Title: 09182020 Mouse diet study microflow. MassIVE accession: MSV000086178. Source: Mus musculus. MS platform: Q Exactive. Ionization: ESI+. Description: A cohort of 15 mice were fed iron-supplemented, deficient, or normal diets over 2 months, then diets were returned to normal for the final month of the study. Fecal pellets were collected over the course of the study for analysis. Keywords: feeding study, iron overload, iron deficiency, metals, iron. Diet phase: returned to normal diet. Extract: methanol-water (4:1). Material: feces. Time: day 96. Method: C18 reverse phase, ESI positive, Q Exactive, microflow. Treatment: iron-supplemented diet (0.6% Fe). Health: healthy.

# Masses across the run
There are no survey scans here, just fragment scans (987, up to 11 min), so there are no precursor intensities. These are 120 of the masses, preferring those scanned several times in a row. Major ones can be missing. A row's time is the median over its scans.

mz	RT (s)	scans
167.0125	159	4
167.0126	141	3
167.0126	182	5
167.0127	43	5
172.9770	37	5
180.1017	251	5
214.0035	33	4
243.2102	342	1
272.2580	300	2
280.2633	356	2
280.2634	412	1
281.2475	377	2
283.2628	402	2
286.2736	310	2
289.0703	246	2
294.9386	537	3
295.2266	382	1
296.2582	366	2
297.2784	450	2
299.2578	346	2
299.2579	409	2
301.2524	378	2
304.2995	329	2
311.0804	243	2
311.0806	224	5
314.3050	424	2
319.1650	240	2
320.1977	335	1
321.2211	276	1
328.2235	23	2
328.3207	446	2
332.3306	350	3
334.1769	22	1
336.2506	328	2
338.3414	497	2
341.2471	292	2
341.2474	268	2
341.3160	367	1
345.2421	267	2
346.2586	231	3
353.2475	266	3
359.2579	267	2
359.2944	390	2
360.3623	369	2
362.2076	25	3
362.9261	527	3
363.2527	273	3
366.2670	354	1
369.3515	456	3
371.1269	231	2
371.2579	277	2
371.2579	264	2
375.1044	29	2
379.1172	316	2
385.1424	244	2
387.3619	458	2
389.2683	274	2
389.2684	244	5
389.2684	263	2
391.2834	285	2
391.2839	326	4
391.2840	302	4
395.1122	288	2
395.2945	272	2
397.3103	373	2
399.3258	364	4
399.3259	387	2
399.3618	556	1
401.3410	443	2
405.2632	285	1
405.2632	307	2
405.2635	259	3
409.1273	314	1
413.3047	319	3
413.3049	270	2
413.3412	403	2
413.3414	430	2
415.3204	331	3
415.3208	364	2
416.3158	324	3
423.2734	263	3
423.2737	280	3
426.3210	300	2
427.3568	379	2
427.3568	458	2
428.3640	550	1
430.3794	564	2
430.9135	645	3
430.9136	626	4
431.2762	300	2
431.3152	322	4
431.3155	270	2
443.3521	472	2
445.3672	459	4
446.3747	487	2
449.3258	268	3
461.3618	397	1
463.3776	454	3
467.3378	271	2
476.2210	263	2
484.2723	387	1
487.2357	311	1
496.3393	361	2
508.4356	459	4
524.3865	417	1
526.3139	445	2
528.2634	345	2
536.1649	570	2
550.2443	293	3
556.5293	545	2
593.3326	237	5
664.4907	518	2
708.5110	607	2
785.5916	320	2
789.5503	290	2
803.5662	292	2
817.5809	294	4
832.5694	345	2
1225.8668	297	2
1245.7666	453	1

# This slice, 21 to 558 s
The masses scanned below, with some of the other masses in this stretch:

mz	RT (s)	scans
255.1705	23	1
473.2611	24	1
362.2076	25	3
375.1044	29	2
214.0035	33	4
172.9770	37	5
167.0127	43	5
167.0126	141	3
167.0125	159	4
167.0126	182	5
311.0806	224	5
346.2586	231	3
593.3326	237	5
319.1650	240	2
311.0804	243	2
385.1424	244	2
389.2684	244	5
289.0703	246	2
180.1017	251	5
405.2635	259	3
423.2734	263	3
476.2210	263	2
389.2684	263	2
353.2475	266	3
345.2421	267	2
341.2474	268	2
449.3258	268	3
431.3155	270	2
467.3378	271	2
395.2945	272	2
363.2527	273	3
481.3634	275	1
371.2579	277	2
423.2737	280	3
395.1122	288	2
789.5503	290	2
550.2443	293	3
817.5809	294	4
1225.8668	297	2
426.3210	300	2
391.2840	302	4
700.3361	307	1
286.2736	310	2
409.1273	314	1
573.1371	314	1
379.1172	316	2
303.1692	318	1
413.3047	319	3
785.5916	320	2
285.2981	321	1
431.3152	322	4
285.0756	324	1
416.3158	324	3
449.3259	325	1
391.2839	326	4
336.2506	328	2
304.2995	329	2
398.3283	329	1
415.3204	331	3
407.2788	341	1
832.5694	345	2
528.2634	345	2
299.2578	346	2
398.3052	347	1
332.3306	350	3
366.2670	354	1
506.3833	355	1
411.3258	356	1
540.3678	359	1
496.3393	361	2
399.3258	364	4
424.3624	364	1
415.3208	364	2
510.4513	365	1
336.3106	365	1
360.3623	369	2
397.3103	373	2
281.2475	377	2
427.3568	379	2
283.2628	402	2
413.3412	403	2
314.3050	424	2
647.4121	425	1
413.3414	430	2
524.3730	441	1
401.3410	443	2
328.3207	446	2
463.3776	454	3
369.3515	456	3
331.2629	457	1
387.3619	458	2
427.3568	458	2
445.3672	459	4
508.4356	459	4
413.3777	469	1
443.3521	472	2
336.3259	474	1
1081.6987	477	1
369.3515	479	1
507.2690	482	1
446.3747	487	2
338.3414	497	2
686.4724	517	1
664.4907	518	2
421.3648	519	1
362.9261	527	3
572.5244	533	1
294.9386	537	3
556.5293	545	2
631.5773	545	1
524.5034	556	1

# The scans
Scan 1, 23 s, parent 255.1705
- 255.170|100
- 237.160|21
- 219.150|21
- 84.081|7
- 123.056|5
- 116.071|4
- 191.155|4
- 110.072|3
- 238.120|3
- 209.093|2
Best formula C13H22N2O3 as [M+H]+; not identified further.
Assigned peaks:
  84.081 C5H10N+
  116.071 C5H10NO2+
  123.056 C6H7N2O+
  191.155 C12H19N2+ loss of CH2O2 + H2O
  219.150 C13H19N2O+ loss of 2 H2O
  237.160 C13H21N2O2+ loss of H2O
  255.170 C13H23N2O3+ (precursor)

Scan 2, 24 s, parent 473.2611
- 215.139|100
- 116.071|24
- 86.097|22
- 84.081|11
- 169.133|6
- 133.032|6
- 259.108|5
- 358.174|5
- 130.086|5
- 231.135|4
By mass alone: 169.133 C9H17N2O+, 116.071 C5H10NO2+, 86.097 C5H12N+, 84.081 C5H10N+. Formula: undetermined. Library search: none.

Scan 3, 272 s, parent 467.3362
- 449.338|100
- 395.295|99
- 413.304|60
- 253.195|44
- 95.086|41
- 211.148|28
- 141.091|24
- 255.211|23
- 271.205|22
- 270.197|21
Ion C27H47O6+, likely [M+H]+ of C27H46O6; structure open. Estimated probability 0.93. Likely class: Steroids and steroid derivatives.
Assigned peaks:
  95.086 C7H11+
  141.091 C8H13O2+
  211.148 C16H19+
  253.195 C19H25+
  255.211 C19H27+
  395.295 C27H39O2+
  413.304 C27H41O3+ loss of 3 H2O
Ranked candidates for C27H46O6 [M+H]+:
  0.23 CC(CCC(O)C(C)C1C(O)CC2C3C(O)CC4CC(O)CCC4(C)C3CCC21C)C(=O)O
  0.13 CC(CCC(O)C(C)C1CCC2C3C(O)CC4CC(O)CCC4(C)C3CC(O)C12C)C(=O)O
  0.05 CC(CCC(O)C(C)C1CC(O)C2C3C(O)CC4CC(O)CCC4(C)C3CCC12C)C(=O)O
  0.59 other

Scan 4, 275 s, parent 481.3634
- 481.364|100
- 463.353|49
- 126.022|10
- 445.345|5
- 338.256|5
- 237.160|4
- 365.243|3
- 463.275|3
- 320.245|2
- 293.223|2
Tentative composition C27H49N2O5+. Estimated probability 0.59.
Assigned peaks:
  237.160 C13H21N2O2+
  293.223 C17H29N2O2+
  365.243 C20H33N2O4+
  463.353 C27H47N2O4+ loss of H2O
  481.364 C27H49N2O5+ (precursor)

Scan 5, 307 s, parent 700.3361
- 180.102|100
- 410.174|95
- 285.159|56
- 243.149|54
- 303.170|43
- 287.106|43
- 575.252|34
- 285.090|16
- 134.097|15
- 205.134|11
Ion C35H50N5O8S+, likely [M+H]+ of C35H49N5O8S; structure open. Estimated probability 0.91. Likely class: Tetrapyrroles and derivatives.
Assigned peaks:
  134.097 C9H12N+
  180.102 C10H14NO2+
  205.134 C12H17N2O+
  243.149 C15H19N2O+
  303.170 C17H23N2O3+
  410.174 C19H28N3O5S+
Ranked candidates for C35H49N5O8S [M+H]+:
  0.06 CCC1=C(C)C(Cc2[nH]c(Cc3[nH]c(CC4NC(=O)C(C)=C4CC)c(C)c3CCC(=O)O)c(CCC(=O)NCCS(=O)(=O)O)c2C)NC1=O (in silico)
  0.05 CCC1=C(C)C(Cc2[nH]c(Cc3[nH]c(CC4NC(=O)C(C)=C4CC)c(C)c3CCC(=O)NCCS(=O)(=O)O)c(CCC(=O)O)c2C)NC1=O (in silico)
  0.89 other

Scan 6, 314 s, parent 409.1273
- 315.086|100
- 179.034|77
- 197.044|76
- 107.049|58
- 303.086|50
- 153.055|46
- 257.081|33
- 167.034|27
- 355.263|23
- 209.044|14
Ion C23H21O7+, likely [M+H]+ of C23H20O7; structure open. Estimated probability 0.98. Likely class: Diarylheptanoids.
Assigned peaks:
  107.049 C7H7O+
  153.055 C8H9O3+
  167.034 C8H7O4+
  179.034 C9H7O4+
  197.044 C9H9O5+
  257.081 C15H13O4+
  303.086 C16H15O6+
  315.086 C17H15O6+ loss of C6H6O

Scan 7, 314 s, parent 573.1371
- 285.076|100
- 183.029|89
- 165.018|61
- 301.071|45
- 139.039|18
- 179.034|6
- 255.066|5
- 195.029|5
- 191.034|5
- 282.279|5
By mass alone: 139.039 C7H7O3+. Candidate ion formulas, none certain: C31H25O11+ 0.17. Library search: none.

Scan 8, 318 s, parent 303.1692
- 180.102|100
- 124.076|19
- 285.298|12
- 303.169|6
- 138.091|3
Tentative composition C17H23N2O3+. Estimated probability 0.53.
Assigned peaks:
  124.076 C7H10NO+
  180.102 C10H14NO2+
  303.169 C17H23N2O3+ (precursor)

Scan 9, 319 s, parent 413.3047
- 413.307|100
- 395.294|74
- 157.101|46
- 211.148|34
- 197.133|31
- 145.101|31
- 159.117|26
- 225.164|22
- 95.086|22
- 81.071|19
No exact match. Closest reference: 9-acetyl-17-hydroxy-10,14-dimethyl-20-oxahexacyclo[11.9.0.0<2,10>.0<4,9>.0<14, 19>.0<19,21>]docosane, CC(=O)C12CCCCC1CC1C3CC4OC45CC(O)CCC5(C)C3CCC12C ([M+H]+ 387.2894), shifted by +26.0157 (+C2H2). That gives C27H40O3 ([M+H]+). The link is tentative.
Assigned peaks:
  81.071 C6H9+
  95.086 C7H11+
  145.101 C11H13+
  157.101 C12H13+
  159.117 C12H15+
  197.133 C15H17+
  211.148 C16H19+
  225.164 C17H21+
  395.294 C27H39O2+ loss of H2O
  413.307 C27H41O3+ (precursor)

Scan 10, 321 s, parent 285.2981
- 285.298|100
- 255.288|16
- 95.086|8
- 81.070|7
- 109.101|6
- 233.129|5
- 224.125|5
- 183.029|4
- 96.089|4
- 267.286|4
Mass differences fit CH2O to 255.288. By mass alone: 81.070 C6H9+. Formula: undetermined. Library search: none.

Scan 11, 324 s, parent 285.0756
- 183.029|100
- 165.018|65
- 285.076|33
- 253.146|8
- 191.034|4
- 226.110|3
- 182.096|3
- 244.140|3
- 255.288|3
Ion formula C16H13O5+; adduct and structure open. Estimated probability 1.00.
Assigned peaks:
  165.018 C8H5O4+
  183.029 C8H7O5+
  191.034 C10H7O4+ loss of C6H6O
  285.076 C16H13O5+ (precursor)

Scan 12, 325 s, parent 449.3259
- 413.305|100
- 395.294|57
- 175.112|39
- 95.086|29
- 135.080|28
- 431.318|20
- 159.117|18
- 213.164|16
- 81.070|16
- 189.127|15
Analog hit: cholic acid | CC(CCC(=O)O)C1CCC2C3C(O)CC4CC(O)CCC4(C)C3CC(O)C12C | [M+H-H2O]+ | delta +58.0419 | +C3H6O. That gives C27H45O5+. Treat the relationship as a lead only.
Assigned peaks:
  81.070 C6H9+
  95.086 C7H11+
  159.117 C12H15+
  175.112 C12H15O+
  189.127 C13H17O+
  213.164 C16H21+
  395.294 C27H39O2+ loss of 3 H2O
  413.305 C27H41O3+ loss of 2 H2O

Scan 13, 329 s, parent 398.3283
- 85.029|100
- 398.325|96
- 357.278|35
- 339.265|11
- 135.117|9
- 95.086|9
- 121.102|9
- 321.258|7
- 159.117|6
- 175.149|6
By mass alone: 159.117 C12H15+, 135.117 C10H15+, 95.086 C7H11+, 85.029 C4H5O2+. Formula: undetermined. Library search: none.

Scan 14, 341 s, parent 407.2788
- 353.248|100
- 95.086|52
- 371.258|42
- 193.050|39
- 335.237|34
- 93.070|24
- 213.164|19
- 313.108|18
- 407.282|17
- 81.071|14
Ion C24H39O5+, likely [M+H]+ of C24H38O5; structure open. Estimated probability 0.93. Likely class: Steroids and steroid derivatives.
Assigned peaks:
  81.071 C6H9+
  93.070 C7H9+
  95.086 C7H11+
  193.050 C10H9O4+
  213.164 C16H21+
  335.237 C24H31O+
  353.248 C24H33O2+ loss of 3 H2O
  371.258 C24H35O3+ loss of 2 H2O
  407.282 C24H39O5+ (precursor)
Ranked candidates for C24H38O5 [M+H]+:
  0.14 CC(CCC(=O)O)C1CCC2C3C(=O)C(O)C4CC(O)CCC4(C)C3CCC12C
  0.06 3alpha,12beta-Dihydroxy-11-oxo-5beta-cholan-24-oic Acid, CC(CCC(=O)O)C1CCC2C3CCC4CC(O)CCC4(C)C3C(=O)C(O)C12C
  0.04 7-Ketodeoxycholic acid, CC(CCC(=O)O)C1CCC2C3C(=O)CC4CC(O)CCC4(C)C3CC(O)C12C
  0.04 CC(CCC(=O)O)C1CCC2C3CCC4CC(O)CCC4(C)C3CC(=O)OC12C
  0.72 other

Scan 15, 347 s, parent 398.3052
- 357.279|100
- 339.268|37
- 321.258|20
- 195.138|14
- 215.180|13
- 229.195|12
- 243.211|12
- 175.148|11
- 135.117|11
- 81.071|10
Tentative composition C26H40NO2+. Estimated probability 0.65.
Assigned peaks:
  81.071 C6H9+
  135.117 C10H15+
  175.148 C13H19+
  195.138 C12H19O2+
  215.180 C16H23+
  229.195 C17H25+
  243.211 C18H27+
  321.258 C24H33+ loss of C2H7NO2
  339.268 C24H35O+ loss of C2H5NO
  357.279 C24H37O2+ loss of C2H3N

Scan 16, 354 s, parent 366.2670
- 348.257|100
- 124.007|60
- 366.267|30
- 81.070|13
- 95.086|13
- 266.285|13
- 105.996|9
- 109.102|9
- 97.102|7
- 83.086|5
Ion C18H40NO4S+, likely [M+H]+ of C18H39NO4S; structure open. Estimated probability 0.98. Likely class: Organic sulfonic acids and derivatives.
Assigned peaks:
  81.070 C6H9+
  83.086 C6H11+
  95.086 C7H11+
  97.102 C7H13+
  105.996 C2H4NO2S+
  109.102 C8H13+
  124.007 C2H6NO3S+
  266.285 C18H36N+
  348.257 C18H38NO3S+ loss of H2O
  366.267 C18H40NO4S+ (precursor)
Ranked candidates for C18H39NO4S [M+H]+:
  0.49 2-amino-3-hydroxy-octadecane-1-sulfonate, CCCCCCCCCCCCCCCC(O)C(N)CS(=O)(=O)O
  0.51 other

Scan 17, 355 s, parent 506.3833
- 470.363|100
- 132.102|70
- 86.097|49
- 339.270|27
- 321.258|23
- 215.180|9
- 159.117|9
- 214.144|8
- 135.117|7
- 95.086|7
Ion C30H52NO5+, likely [M+H]+ of C30H51NO5; structure open. Estimated probability 0.98. Likely class: Steroids and steroid derivatives.
Assigned peaks:
  86.097 C5H12N+
  95.086 C7H11+
  132.102 C6H14NO2+
  135.117 C10H15+
  159.117 C12H15+
  214.144 C11H20NO3+
  215.180 C16H23+
  470.363 C30H48NO3+ loss of 2 H2O
Ranked candidates for C30H51NO5 [M+H]+:
  0.49 leucinodeoxycholic acid, CC(C)CC(NC(=O)CCC(C)C1CCC2C3CCC4CC(O)CCC4(C)C3CC(O)C12C)C(=O)O
  0.11 Ile-DCA, CCC(C)C(NC(=O)CCC(C)C1CCC2C3CCC4CC(O)CCC4(C)C3CC(O)C12C)C(=O)O
  0.03 Leucine conjugated chenodeoxycholic acid, CC(C)CC(NC(=O)CCC(C)C1CCC2C3C(O)CC4CC(O)CCC4(C)C3CCC12C)C(=O)O
  0.37 other

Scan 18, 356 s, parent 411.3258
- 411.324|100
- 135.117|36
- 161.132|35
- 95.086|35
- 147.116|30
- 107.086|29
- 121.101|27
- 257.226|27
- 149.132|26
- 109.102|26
Ion formula C28H43O2+; adduct and structure open. Estimated probability 1.00. Likely class: Steroids and steroid derivatives.
Assigned peaks:
  95.086 C7H11+
  107.086 C8H11+
  109.102 C8H13+
  135.117 C10H15+
  147.116 C11H15+
  149.132 C11H17+
  161.132 C12H17+
  257.226 C19H29+
  411.324 C28H43O2+ (precursor)

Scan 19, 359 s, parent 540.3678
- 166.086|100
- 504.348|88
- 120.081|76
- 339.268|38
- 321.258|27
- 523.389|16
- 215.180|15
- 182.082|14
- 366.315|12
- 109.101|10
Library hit: Phenylalanine conjugated chenodeoxycholic acid; C33H49NO5; [M+H]+; O=C(O)C(Cc1ccccc1)NC(=O)CCC(C)C1CCC2C3C(O)CC4CC(O)CCC4(C)C3CCC12C. Alternative with the same formula: Phe-DCA (CC(CCC(=O)NC(Cc1ccccc1)C(=O)O)C1CCC2C3CCC4CC(O)CCC4(C)C3CC(O)C12C).
Assigned peaks:
  109.101 C8H13+
  120.081 C8H10N+
  166.086 C9H12NO2+
  182.082 C9H12NO3+
  215.180 C16H23+
  321.258 C24H33+
  339.268 C24H35O+
  504.348 C33H46NO3+ loss of 2 H2O

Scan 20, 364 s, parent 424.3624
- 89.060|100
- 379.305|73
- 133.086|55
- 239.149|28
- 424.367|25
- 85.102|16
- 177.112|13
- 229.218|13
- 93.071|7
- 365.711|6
Tentatively Laureth-5, CCCCCCCCCCCCOCCOCCOCCOCCOCCO or a related isomer (C22H46O6, [M+NH4]+). Estimated probability 0.69.
Assigned peaks:
  85.102 C6H13+
  239.149 C10H23O6+
  379.305 C20H43O6+ loss of C2H7N
  424.367 C22H50NO6+ (precursor)

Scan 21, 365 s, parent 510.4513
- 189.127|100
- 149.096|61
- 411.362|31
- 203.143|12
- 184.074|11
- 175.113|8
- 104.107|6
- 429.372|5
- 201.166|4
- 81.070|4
Precursor ion composition C31H60NO4+; no structure assigned.
Assigned peaks:
  104.107 C5H14NO+
  149.096 C10H13O+
  175.113 C12H15O+
  189.127 C13H17O+
  203.143 C14H19O+
  411.362 C29H47O+
  429.372 C29H49O2+

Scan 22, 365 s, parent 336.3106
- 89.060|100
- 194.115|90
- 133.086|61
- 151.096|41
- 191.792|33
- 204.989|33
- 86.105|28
Tentatively Triethylene Glycol Monododecyl Ether, CCCCCCCCCCCCOCCOCCOCCO or a related isomer (C18H38O4, [M+NH4]+). Estimated probability 0.59.
Assigned peaks:
  151.096 C6H15O4+
Ranked candidates for C18H38O4 [M+NH4]+:
  0.31 Triethylene Glycol Monododecyl Ether, CCCCCCCCCCCCOCCOCCOCCO
  0.69 other

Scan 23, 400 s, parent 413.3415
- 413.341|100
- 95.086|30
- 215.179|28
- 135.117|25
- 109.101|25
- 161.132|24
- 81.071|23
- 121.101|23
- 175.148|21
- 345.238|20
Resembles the [M+H-2H2O]+ spectrum of ChenoDeoxyCholic acid (CC(CCC(=O)O)C1CCC2C3C(O)CC4CC(O)CCC4(C)C3CCC12C, m/z 357.2788); the precursor differs by +C4H8. Ion formula C28H45O2+. Treat the relationship as a lead only.
Assigned peaks:
  81.071 C6H9+
  95.086 C7H11+
  109.101 C8H13+
  135.117 C10H15+
  161.132 C12H17+
  175.148 C13H19+
  215.179 C16H23+
  413.341 C28H45O2+ (precursor)

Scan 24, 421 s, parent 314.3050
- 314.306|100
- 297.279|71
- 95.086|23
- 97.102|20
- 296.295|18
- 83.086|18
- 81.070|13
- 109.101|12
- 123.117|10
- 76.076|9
[M+H]+ of C19H39NO2. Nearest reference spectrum Heptadecanoyl Ethanolamide, CCCCCCCCCCCCCCCCC(=O)NCCO; the fit is partial, so an isomer is as likely. The spectrum does not place double bonds or branches. Compound class: Organonitrogen compounds.
Assigned peaks:
  81.070 C6H9+
  83.086 C6H11+
  95.086 C7H11+
  97.102 C7H13+
  109.101 C8H13+
  123.117 C9H15+
  296.295 C19H38NO+ loss of H2O
  297.279 C19H37O2+ loss of NH3
  314.306 C19H40NO2+ (precursor)

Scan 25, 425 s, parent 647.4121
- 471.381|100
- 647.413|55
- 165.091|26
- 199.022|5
Ion C35H60NaO9+, likely [M+Na]+ of C35H60O9; structure open. Estimated probability 0.98.
Assigned peaks:
  165.091 C10H13O2+
  199.022 C6H8NaO6+
  471.381 C29H52NaO3+
  647.413 C35H60NaO9+ (precursor)

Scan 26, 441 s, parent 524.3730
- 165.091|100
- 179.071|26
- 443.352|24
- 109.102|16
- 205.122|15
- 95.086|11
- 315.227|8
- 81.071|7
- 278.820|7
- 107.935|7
C33H50NO4+ fits the precursor's mass; [M+H]+ of C33H49NO4. Structure not assigned.
Assigned peaks:
  81.071 C6H9+
  95.086 C7H11+
  109.102 C8H13+
  165.091 C10H13O2+
  179.071 C10H11O3+
  205.122 C13H17O2+
  443.352 C29H47O3+ loss of C4H3NO

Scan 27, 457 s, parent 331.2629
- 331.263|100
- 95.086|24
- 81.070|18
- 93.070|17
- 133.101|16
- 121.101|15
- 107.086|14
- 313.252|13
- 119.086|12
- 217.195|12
Ion formula C22H35O2+; adduct and structure open. Estimated probability 1.00. Likely class: Fatty Acyls.
Assigned peaks:
  81.070 C6H9+
  93.070 C7H9+
  95.086 C7H11+
  107.086 C8H11+
  119.086 C9H11+
  133.101 C10H13+
  217.195 C16H25+
  331.263 C22H35O2+ (precursor)

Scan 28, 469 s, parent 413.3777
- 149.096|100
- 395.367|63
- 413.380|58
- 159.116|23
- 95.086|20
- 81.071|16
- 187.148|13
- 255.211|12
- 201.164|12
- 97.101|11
Ion formula C29H49O+; adduct and structure open. Estimated probability 0.99. Likely class: Steroids and steroid derivatives.
Assigned peaks:
  81.071 C6H9+
  95.086 C7H11+
  97.101 C7H13+
  149.096 C10H13O+
  159.116 C12H15+
  187.148 C14H19+
  201.164 C15H21+
  255.211 C19H27+
  395.367 C29H47+ loss of H2O
  413.380 C29H49O+ (precursor)
Ranked candidates:
  0.06 CCC(CCC(C)C1CCC2C3C(O)C(O)C4CC(O)CCC4(C)C3CCC12C)C(C)C as [M+H-2H2O]+ (in silico)
  0.05 CC(C)CCCC(C)C1CCC2C3=CC=C4C(C)(C)C(O)CCC4(C)C3CCC21C as [M+H]+
  0.04 CCC(CCC(C)C1CCC2C3CC(O)C4(O)CC(O)CCC4(C)C3CCC12C)C(C)C as [M+H-2H2O]+
  0.85 other

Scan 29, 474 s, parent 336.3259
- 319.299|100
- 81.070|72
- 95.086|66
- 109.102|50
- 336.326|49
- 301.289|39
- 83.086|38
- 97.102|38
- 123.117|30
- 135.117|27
Ion C22H42NO+, likely [M+H]+ of C22H41NO; structure open. Estimated probability 0.95.
Assigned peaks:
  81.070 C6H9+
  83.086 C6H11+
  95.086 C7H11+
  97.102 C7H13+
  109.102 C8H13+
  123.117 C9H15+
  135.117 C10H15+
  301.289 C22H37+ loss of H2O + NH3
  319.299 C22H39O+ loss of NH3
  336.326 C22H42NO+ (precursor)

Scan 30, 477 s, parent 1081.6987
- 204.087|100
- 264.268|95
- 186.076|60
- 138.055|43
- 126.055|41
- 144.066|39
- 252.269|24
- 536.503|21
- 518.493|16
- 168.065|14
Ion formula C54H101N2O19+; adduct and structure open. Estimated probability 0.96. Likely class: Sphingolipids.
Assigned peaks:
  126.055 C6H8NO2+
  138.055 C7H8NO2+
  144.066 C6H10NO3+
  168.065 C8H10NO3+
  186.076 C8H12NO4+
  204.087 C8H14NO5+
  252.269 C17H34N+
  264.268 C18H34N+
  518.493 C34H64NO2+

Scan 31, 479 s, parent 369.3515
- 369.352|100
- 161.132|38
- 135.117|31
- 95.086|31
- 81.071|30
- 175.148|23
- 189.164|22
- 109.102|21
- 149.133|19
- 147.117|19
Ion formula C27H45+; adduct and structure open. Estimated probability 1.00. Likely class: Steroids and steroid derivatives.
Assigned peaks:
  81.071 C6H9+
  95.086 C7H11+
  109.102 C8H13+
  135.117 C10H15+
  147.117 C11H15+
  149.133 C11H17+
  161.132 C12H17+
  175.148 C13H19+
  189.164 C14H21+
  369.352 C27H45+ (precursor)

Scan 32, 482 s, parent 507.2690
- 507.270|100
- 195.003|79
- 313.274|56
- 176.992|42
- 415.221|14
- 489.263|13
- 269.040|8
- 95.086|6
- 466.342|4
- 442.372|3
Lipid LPG 16:0 (C22H45O9P, [M+Na]+); chains and positions are not fixed. Estimated probability 0.92.
Assigned peaks:
  95.086 C7H11+
  176.992 C3H7NaO5P+
  195.003 C3H9NaO6P+
  269.040 C6H15NaO8P+
  313.274 C19H37O3+
  507.270 C22H45NaO9P+ (precursor)

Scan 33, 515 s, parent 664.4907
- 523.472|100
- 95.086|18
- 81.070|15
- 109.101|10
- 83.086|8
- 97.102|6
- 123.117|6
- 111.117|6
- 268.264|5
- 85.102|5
PE 30:0, C35H70NO8P, [M+H]+; phosphatidylethanolamine by its class-specific fragments.
Assigned peaks:
  81.070 C6H9+
  83.086 C6H11+
  85.102 C6H13+
  95.086 C7H11+
  97.102 C7H13+
  109.101 C8H13+
  111.117 C8H15+
  123.117 C9H15+
  268.264 C17H34NO+
  523.472 C33H63O4+

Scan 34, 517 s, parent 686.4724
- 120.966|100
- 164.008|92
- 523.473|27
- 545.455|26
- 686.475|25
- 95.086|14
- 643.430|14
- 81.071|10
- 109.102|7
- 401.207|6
Elutes with scan 33, and together they fit one molecule, C35H70NO8P, as [M+H]+ there and [M+Na]+ here. That would make the ion C35H70NNaO8P+.
Assigned peaks:
  81.071 C6H9+
  95.086 C7H11+
  109.102 C8H13+
  164.008 C2H8NNaO4P+
  401.207 C18H35NaO6P+
  523.473 C33H63O4+
  545.455 C33H62NaO4+
  643.430 C33H65NaO8P+ loss of C2H5N
  686.475 C35H70NNaO8P+ (precursor)

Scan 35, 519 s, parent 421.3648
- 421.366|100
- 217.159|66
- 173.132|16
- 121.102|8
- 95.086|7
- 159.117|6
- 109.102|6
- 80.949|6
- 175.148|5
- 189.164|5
By mass alone: 173.132 C13H17+, 159.117 C12H15+, 95.086 C7H11+. Candidate ion formulas, none certain: C25H50NaO3+ 0.16. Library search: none.

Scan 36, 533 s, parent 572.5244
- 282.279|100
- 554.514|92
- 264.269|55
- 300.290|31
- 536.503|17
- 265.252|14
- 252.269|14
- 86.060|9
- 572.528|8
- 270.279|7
Ion formula C34H70NO5+; adduct and structure open. Estimated probability 1.00.
Assigned peaks:
  86.060 C4H8NO+
  252.269 C17H34N+
  264.269 C18H34N+
  265.252 C18H33O+
  270.279 C17H36NO+
  282.279 C18H36NO+
  300.290 C18H38NO2+
  536.503 C34H66NO3+ loss of 2 H2O
  554.514 C34H68NO4+ loss of H2O
  572.528 C34H70NO5+ (precursor)

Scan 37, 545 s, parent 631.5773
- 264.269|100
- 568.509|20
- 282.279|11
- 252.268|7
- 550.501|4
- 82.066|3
Tentatively the lipid Cer 40:5;O2 (C40H71NO3, [M+NH4]+). Estimated probability 0.62.
Assigned peaks:
  252.268 C17H34N+
  264.269 C18H34N+
  282.279 C18H36NO+
  568.509 C38H66NO2+

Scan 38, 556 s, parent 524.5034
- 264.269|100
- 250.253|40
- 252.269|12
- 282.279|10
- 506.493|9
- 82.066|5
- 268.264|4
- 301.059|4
Level 3: Cer 33:1;O2 | C33H65NO3 | [M+H]+.
Assigned peaks:
  82.066 C5H8N+
  250.253 C17H32N+
  252.269 C17H34N+
  264.269 C18H34N+
  268.264 C17H34NO+
  282.279 C18H36NO+
  506.493 C33H64NO2+ loss of H2O

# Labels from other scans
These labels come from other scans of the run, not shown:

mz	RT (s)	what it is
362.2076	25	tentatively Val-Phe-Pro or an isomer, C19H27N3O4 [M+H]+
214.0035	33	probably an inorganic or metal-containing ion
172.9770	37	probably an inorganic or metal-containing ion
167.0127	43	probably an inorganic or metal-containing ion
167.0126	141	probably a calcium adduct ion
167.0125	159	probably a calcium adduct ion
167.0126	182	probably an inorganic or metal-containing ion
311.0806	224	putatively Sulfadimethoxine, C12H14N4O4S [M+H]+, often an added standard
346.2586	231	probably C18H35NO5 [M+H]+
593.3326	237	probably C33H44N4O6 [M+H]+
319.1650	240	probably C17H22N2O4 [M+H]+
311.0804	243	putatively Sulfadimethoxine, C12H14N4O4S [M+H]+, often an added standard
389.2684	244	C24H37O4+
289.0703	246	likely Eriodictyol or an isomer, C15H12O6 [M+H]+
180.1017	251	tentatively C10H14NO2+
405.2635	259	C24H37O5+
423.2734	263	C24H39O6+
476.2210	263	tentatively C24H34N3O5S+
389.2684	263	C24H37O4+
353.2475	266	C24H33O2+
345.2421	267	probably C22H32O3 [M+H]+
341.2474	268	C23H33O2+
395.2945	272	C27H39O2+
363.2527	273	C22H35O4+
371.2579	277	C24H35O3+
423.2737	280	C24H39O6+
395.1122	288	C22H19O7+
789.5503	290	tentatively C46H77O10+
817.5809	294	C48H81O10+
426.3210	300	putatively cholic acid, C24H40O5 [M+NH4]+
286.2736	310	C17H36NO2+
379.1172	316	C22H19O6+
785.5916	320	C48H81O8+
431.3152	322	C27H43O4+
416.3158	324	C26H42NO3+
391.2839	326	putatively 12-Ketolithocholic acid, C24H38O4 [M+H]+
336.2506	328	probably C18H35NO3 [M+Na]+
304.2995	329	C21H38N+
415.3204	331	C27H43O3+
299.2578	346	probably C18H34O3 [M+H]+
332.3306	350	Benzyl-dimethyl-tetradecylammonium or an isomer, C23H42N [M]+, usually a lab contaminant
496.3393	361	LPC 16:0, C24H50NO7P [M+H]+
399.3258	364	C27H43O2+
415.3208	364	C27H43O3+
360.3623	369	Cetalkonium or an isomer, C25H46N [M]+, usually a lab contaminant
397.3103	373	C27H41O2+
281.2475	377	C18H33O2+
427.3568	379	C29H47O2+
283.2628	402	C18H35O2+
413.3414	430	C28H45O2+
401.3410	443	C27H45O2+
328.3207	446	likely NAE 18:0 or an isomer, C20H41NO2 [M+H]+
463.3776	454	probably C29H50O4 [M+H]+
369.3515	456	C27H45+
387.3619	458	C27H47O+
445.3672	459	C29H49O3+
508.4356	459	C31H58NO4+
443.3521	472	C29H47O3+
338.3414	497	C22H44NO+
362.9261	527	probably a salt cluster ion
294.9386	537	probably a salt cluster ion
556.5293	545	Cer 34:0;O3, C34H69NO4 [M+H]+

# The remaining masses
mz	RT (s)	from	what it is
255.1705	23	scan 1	probably C13H22N2O3 [M+H]+
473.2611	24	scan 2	unassigned
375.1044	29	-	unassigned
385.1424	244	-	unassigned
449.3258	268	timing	probably [M+H-H2O]+ of the molecule that gives 467.3378 (C27H46O6)
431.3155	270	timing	probably [M+H-2H2O]+ of the molecule that gives 467.3378 (C27H46O6)
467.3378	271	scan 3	probably C27H46O6 [M+H]+
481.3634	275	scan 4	tentatively C27H49N2O5+
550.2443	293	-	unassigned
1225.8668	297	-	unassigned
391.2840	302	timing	probably [M+H-H2O]+ of the molecule that gives 426.3210 (putatively cholic acid)
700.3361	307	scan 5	probably C35H49N5O8S [M+H]+
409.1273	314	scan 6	probably C23H20O7 [M+H]+
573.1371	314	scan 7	unassigned
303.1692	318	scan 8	tentatively C17H23N2O3+
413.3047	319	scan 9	probably C27H40O3 [M+H]+
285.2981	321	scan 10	unassigned
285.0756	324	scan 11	C16H13O5+
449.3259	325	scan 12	C27H45O5+
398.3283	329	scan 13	unassigned
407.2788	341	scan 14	probably C24H38O5 [M+H]+
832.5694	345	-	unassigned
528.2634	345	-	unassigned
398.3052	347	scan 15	tentatively C26H40NO2+
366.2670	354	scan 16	probably C18H39NO4S [M+H]+
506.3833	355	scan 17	probably C30H51NO5 [M+H]+
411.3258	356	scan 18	C28H43O2+
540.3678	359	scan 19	putatively Phenylalanine conjugated chenodeoxycholic acid or an isomer, C33H49NO5 [M+H]+
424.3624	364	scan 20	tentatively Laureth-5 or an isomer, C22H46O6 [M+NH4]+, usually a lab contaminant
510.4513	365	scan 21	C31H60NO4+
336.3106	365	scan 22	tentatively Triethylene Glycol Monododecyl Ether or an isomer, C18H38O4 [M+NH4]+, usually a lab contaminant
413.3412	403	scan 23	C28H45O2+
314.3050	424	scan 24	tentatively Heptadecanoyl Ethanolamide or an isomer, C19H39NO2 [M+H]+
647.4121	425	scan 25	probably C35H60O9 [M+Na]+
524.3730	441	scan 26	probably C33H49NO4 [M+H]+
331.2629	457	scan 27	C22H35O2+
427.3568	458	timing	probably [M+H-2H2O]+ of the molecule that gives 463.3776 (C29H50O4)
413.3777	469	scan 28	C29H49O+
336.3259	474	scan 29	probably C22H41NO [M+H]+
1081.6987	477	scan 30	C54H101N2O19+
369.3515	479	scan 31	C27H45+
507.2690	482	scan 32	LPG 16:0, C22H45O9P [M+Na]+
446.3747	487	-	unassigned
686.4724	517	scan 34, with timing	probably [M+Na]+ of the molecule that gives 664.4907 (PE 30:0)
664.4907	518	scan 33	PE 30:0, C35H70NO8P [M+H]+
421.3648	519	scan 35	unassigned
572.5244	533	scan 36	C34H70NO5+
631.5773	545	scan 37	tentatively Cer 40:5;O2, C40H71NO3 [M+NH4]+
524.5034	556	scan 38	Cer 33:1;O2, C33H65NO3 [M+H]+

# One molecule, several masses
- At 271 s, 3 masses probably come from one molecule, C27H46O6: 467.3378 [M+H]+, 449.3258 [M+H-H2O]+ and 431.3155 [M+H-2H2O]+.
- At 300 s, 2 masses probably come from one molecule, putatively cholic acid (C24H40O5): 426.3210 [M+NH4]+ and 391.2840 [M+H-H2O]+.
- At 454 s, 2 masses probably come from one molecule, C29H50O4: 463.3776 [M+H]+ and 427.3568 [M+H-2H2O]+.
- At 518 s, 2 masses probably come from one molecule, PE 30:0 (C35H70NO8P): 664.4907 [M+H]+ and 686.4724 [M+Na]+.